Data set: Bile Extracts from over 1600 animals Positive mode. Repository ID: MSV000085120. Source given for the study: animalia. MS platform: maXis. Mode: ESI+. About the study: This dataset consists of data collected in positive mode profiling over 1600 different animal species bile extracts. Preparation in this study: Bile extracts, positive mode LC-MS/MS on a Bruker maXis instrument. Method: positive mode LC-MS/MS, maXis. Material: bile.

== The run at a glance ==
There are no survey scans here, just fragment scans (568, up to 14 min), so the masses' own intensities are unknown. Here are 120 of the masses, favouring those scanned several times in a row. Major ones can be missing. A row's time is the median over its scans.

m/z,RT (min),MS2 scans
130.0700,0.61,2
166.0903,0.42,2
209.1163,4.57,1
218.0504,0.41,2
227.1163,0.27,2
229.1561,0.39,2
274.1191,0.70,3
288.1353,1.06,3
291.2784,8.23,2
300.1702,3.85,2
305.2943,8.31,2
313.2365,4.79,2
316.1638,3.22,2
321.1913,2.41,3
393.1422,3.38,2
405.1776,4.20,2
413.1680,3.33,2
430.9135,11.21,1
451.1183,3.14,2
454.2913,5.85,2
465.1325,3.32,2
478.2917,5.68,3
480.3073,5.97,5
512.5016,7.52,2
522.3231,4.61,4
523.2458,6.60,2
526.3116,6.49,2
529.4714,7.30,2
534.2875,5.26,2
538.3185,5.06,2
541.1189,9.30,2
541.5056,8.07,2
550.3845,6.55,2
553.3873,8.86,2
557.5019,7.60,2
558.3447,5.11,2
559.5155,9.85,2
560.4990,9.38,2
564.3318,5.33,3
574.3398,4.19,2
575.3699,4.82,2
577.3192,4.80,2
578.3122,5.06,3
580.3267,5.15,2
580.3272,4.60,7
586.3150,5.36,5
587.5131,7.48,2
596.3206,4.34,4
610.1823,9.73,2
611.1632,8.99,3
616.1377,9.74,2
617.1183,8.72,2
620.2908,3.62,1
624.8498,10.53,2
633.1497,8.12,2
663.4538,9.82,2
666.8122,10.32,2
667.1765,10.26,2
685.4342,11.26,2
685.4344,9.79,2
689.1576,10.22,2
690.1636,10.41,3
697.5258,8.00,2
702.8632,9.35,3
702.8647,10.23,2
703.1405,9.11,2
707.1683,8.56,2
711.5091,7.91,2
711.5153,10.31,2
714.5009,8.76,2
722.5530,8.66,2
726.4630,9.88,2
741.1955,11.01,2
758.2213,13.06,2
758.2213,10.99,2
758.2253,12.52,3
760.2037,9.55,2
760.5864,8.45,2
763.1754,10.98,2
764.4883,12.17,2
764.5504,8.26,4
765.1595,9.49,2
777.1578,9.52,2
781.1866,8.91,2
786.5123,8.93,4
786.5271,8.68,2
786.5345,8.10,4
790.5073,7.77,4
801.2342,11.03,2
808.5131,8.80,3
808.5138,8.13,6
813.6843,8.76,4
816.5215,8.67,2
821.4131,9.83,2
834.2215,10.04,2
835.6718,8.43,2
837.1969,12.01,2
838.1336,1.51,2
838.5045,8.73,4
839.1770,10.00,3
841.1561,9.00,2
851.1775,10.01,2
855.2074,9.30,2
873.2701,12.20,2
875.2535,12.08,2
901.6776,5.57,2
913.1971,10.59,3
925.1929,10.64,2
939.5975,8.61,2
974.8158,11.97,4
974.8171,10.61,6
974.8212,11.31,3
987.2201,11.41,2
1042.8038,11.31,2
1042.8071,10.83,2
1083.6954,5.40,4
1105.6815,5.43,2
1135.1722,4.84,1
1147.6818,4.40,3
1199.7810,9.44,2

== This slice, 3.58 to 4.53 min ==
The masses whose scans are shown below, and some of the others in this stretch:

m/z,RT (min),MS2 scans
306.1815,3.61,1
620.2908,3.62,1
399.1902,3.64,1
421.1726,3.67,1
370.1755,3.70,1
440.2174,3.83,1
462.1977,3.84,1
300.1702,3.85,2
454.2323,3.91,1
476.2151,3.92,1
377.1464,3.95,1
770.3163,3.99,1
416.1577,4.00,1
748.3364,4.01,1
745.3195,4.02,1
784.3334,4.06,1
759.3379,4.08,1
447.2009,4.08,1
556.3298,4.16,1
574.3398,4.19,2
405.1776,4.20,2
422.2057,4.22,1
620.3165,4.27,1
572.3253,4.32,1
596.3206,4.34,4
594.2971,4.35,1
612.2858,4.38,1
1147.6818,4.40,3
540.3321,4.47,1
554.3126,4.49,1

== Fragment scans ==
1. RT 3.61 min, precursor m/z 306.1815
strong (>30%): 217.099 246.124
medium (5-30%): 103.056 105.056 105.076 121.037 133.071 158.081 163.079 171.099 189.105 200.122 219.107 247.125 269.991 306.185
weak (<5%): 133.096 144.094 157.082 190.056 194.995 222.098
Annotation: The ion is C16H24N3O3+. This scan alone may not settle the call. Some main peaks are unassigned, so the spectrum may be mixed.

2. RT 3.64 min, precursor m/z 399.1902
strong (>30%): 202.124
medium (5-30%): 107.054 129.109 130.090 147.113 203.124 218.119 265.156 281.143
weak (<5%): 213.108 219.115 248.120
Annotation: C22H27N2O5+; most likely C22H26N2O5 as [M+H]+. No structure assigned. This ion alone may not settle the call.
Peaks:
147.113 = C6H15N2O2+
202.124 = C13H16NO+

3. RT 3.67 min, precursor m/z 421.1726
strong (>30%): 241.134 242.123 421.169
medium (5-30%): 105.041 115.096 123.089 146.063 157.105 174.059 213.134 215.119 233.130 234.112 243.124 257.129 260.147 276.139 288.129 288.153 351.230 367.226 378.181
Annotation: Comes out with scan 2, and together they fit one molecule, C22H26N2O5, as [M+H]+ there and [M+Na]+ here. The ion is then C22H26N2NaO5+.
Peaks:
105.041 = C4H6N2Na+
123.089 = C5H12N2Na+
213.134 = C12H18N2Na+
215.119 = C13H15N2O+
234.112 = C13H16NO3+
241.134 = C15H17N2O+
276.139 = C19H18NO+
421.169 = precursor

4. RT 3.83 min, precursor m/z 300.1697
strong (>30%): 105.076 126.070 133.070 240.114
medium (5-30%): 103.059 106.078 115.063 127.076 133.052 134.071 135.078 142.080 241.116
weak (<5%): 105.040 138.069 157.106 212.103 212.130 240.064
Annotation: Tentative composition C17H22N3O2+. This scan alone may not settle the call. Some main peaks are unassigned, so the spectrum may be mixed.

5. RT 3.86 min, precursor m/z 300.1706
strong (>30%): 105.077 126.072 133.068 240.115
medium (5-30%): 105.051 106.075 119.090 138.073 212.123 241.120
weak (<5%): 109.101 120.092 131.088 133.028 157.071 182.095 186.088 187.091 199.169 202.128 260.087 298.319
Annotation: Tentative composition C17H22N3O2+. This scan alone may not settle the call.

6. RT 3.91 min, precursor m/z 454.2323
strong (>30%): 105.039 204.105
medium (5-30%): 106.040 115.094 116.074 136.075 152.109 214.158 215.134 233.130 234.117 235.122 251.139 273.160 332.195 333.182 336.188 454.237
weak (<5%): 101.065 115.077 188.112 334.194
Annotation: Tentative composition C25H32N3O5+. Some main peaks are unassigned, so the spectrum may be mixed.

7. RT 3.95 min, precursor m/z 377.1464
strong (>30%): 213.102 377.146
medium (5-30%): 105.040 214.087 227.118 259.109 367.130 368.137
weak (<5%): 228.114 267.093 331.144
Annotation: Tentative composition C20H22N2NaO4+. This scan alone may not settle the call.
Peaks:
213.102 = C13H13N2O+
214.087 = C13H12NO2+
227.118 = C14H15N2O+
377.146 = precursor

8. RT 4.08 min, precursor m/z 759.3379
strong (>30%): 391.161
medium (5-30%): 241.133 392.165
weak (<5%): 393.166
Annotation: C42H48N4NaO8+; most likely C21H24N2O4 as [2M+Na]+. No structure assigned. This ion alone may not settle the call.

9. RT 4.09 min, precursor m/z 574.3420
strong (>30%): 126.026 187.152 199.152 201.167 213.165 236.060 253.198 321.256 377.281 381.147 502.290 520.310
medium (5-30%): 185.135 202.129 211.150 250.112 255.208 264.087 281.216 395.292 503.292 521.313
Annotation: The ion is C29H52NO8S+. Likely class: Steroids and steroid derivatives.
Peaks:
185.135 = C11H21S+
187.152 = C11H23S+
199.152 = C12H23S+
201.167 = C12H25S+
211.150 = C13H23S+
236.060 = C8H14NO5S+
250.112 = C10H20NO4S+
253.198 = C16H29S+
255.208 = C19H27+
264.087 = C13H14NO5+
377.281 = C27H37O+
395.292 = C27H39O2+
520.310 = C29H46NO5S+

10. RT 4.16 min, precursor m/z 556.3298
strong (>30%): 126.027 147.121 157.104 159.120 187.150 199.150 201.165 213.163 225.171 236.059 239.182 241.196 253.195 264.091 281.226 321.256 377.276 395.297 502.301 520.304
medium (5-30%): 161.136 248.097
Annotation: The ion is C29H50NO7S+.
Peaks:
147.121 = C8H19S+
157.104 = C9H17S+
159.120 = C9H19S+
161.136 = C9H21S+
187.150 = C11H23S+
199.150 = C12H23S+
213.163 = C16H21+
236.059 = C8H14NO5S+
239.182 = C15H27S+
241.196 = C18H25+
248.097 = C10H18NO4S+
253.195 = C19H25+
264.091 = C10H18NO5S+
281.226 = C21H29+
502.301 = C29H44NO4S+
520.304 = C29H46NO5S+

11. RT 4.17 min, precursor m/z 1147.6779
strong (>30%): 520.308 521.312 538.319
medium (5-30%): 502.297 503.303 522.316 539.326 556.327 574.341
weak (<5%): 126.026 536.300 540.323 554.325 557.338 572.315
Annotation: Tentative composition C58H103N2O16S2+. This ion alone may not settle the call. Some main peaks are unassigned, so the spectrum may be mixed.

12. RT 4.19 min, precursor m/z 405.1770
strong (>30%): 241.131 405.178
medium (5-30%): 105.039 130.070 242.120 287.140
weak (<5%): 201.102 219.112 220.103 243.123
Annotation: Tentative composition C22H26N2NaO4+.

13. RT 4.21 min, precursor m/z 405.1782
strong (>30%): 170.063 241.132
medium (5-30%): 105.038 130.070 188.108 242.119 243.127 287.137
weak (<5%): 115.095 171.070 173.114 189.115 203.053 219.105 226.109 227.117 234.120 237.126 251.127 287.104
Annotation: Tentative composition C22H26N2NaO4+. This scan alone may not settle the call.
Peaks:
188.108 = C12H14NO+
242.119 = C15H16NO2+

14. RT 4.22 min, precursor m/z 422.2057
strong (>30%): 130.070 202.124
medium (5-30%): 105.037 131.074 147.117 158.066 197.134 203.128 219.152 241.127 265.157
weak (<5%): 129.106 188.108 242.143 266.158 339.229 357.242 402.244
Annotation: C24H28N3O4+; most likely C24H27N3O4 as [M+H]+. No structure assigned. This scan alone may not settle the call.
Peaks:
147.117 = C11H15+
188.108 = C12H14NO+
197.134 = C15H17+
202.124 = C13H16NO+

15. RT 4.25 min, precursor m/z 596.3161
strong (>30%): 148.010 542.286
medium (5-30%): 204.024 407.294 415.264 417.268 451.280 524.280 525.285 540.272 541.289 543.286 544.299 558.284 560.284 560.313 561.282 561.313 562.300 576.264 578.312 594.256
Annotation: Tentative composition C29H51NNaO8S+. This scan alone may not settle the call. Some main peaks are unassigned, so the spectrum may be mixed.

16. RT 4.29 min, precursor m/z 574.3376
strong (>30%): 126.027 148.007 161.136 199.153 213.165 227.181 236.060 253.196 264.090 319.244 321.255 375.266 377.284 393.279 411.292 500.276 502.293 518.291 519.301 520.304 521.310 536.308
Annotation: The ion is C29H52NO8S+. This scan alone may not settle the call.
Peaks:
148.007 = C4H6NO3S+
161.136 = C9H21S+
199.153 = C12H23S+
236.060 = C8H14NO5S+
264.090 = C10H18NO5S+
319.244 = C21H35S+
375.266 = C27H35O+

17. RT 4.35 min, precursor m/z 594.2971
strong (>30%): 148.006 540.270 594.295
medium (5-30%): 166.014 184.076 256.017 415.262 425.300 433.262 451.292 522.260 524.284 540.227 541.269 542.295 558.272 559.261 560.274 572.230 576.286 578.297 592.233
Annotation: Neutral losses: H2O to 576.286, H2O + NH3 to 559.261, 3 H2O to 540.270. Candidate ion formulas, none certain: C33H44N3O5S+, score 0.09.

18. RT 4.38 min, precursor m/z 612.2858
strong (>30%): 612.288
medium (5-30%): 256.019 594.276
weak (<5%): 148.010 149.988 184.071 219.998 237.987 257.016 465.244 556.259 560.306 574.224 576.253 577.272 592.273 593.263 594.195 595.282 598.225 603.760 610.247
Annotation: Tentative composition C32H44NaO10+. The selected precursor is its M+1 isotope peak.

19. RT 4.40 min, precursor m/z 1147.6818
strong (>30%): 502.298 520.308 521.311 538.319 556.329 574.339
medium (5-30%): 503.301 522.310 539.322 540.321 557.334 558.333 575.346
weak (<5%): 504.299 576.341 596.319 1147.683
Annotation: The ion is C58H103N2O16S2+. Some main peaks are unassigned, so the spectrum may be mixed.

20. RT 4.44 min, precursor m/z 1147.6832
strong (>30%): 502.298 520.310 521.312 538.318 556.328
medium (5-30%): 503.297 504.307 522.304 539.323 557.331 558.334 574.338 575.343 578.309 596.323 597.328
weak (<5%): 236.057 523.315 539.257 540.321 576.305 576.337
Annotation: Tentative composition C58H103N2O16S2+. This ion alone may not settle the call. Some main peaks are unassigned, so the spectrum may be mixed.

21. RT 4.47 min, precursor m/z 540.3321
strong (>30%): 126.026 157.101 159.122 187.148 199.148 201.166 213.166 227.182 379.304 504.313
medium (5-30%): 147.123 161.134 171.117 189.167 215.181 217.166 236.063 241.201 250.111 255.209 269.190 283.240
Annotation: The ion is C29H50NO6S+. Likely class: Steroids and steroid derivatives.
Peaks:
157.101 = C12H13+
161.134 = C9H21S+
171.117 = C13H15+
187.148 = C14H19+
189.167 = C11H25S+
199.148 = C15H19+
201.166 = C12H25S+
227.182 = C14H27S+
250.111 = C10H20NO4S+
255.209 = C19H27+
283.240 = C21H31+
504.313 = C29H46NO4S+

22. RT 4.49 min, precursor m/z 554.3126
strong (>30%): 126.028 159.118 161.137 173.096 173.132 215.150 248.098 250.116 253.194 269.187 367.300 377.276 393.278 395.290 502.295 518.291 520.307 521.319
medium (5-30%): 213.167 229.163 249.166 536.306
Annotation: Tentative composition C29H48NO7S+. This scan alone may not settle the call.
Peaks:
159.118 = C12H15+
173.096 = C12H13O+
173.132 = C13H17+
213.167 = C13H25S+
229.163 = C13H25OS+
249.166 = C16H25S+
253.194 = C19H25+
395.290 = C27H39O2+
518.291 = C29H44NO5S+
536.306 = C29H46NO6S+

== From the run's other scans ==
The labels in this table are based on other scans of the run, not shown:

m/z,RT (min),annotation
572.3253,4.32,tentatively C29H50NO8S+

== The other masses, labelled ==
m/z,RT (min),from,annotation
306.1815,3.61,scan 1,probably C16H24N3O3+ (the spectrum may be mixed)
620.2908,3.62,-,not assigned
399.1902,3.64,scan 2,probably C22H26N2O5 [M+H]+
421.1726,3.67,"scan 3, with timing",probably [M+Na]+ of the molecule that gives 399.1902 (C22H26N2O5)
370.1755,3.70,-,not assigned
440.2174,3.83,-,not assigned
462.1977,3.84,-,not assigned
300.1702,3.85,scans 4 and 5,tentatively C17H22N3O2+ (the spectrum may be mixed)
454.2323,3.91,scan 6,tentatively C25H32N3O5+ (the spectrum may be mixed)
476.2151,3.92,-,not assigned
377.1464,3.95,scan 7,tentatively C20H22N2NaO4+
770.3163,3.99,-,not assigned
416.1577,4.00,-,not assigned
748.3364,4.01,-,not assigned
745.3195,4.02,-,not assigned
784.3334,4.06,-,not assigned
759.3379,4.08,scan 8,probably C21H24N2O4 [2M+Na]+
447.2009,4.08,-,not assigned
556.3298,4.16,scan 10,C29H50NO7S+
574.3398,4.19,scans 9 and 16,C29H52NO8S+
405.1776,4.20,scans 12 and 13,tentatively C22H26N2NaO4+
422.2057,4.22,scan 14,probably C24H27N3O4 [M+H]+
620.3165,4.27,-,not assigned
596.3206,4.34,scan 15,tentatively C29H51NNaO8S+ (the spectrum may be mixed)
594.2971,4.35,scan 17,not assigned
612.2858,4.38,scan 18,perhaps an isotope peak of C32H44NaO10+
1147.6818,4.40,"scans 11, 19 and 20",tentatively C58H103N2O16S2+ (the spectrum may be mixed)
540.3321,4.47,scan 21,C29H50NO6S+
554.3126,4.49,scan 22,tentatively C29H48NO7S+

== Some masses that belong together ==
- At 3.64 min, 2 masses probably come from one molecule, C22H26N2O5: 399.1902 [M+H]+ and 421.1726 [M+Na]+.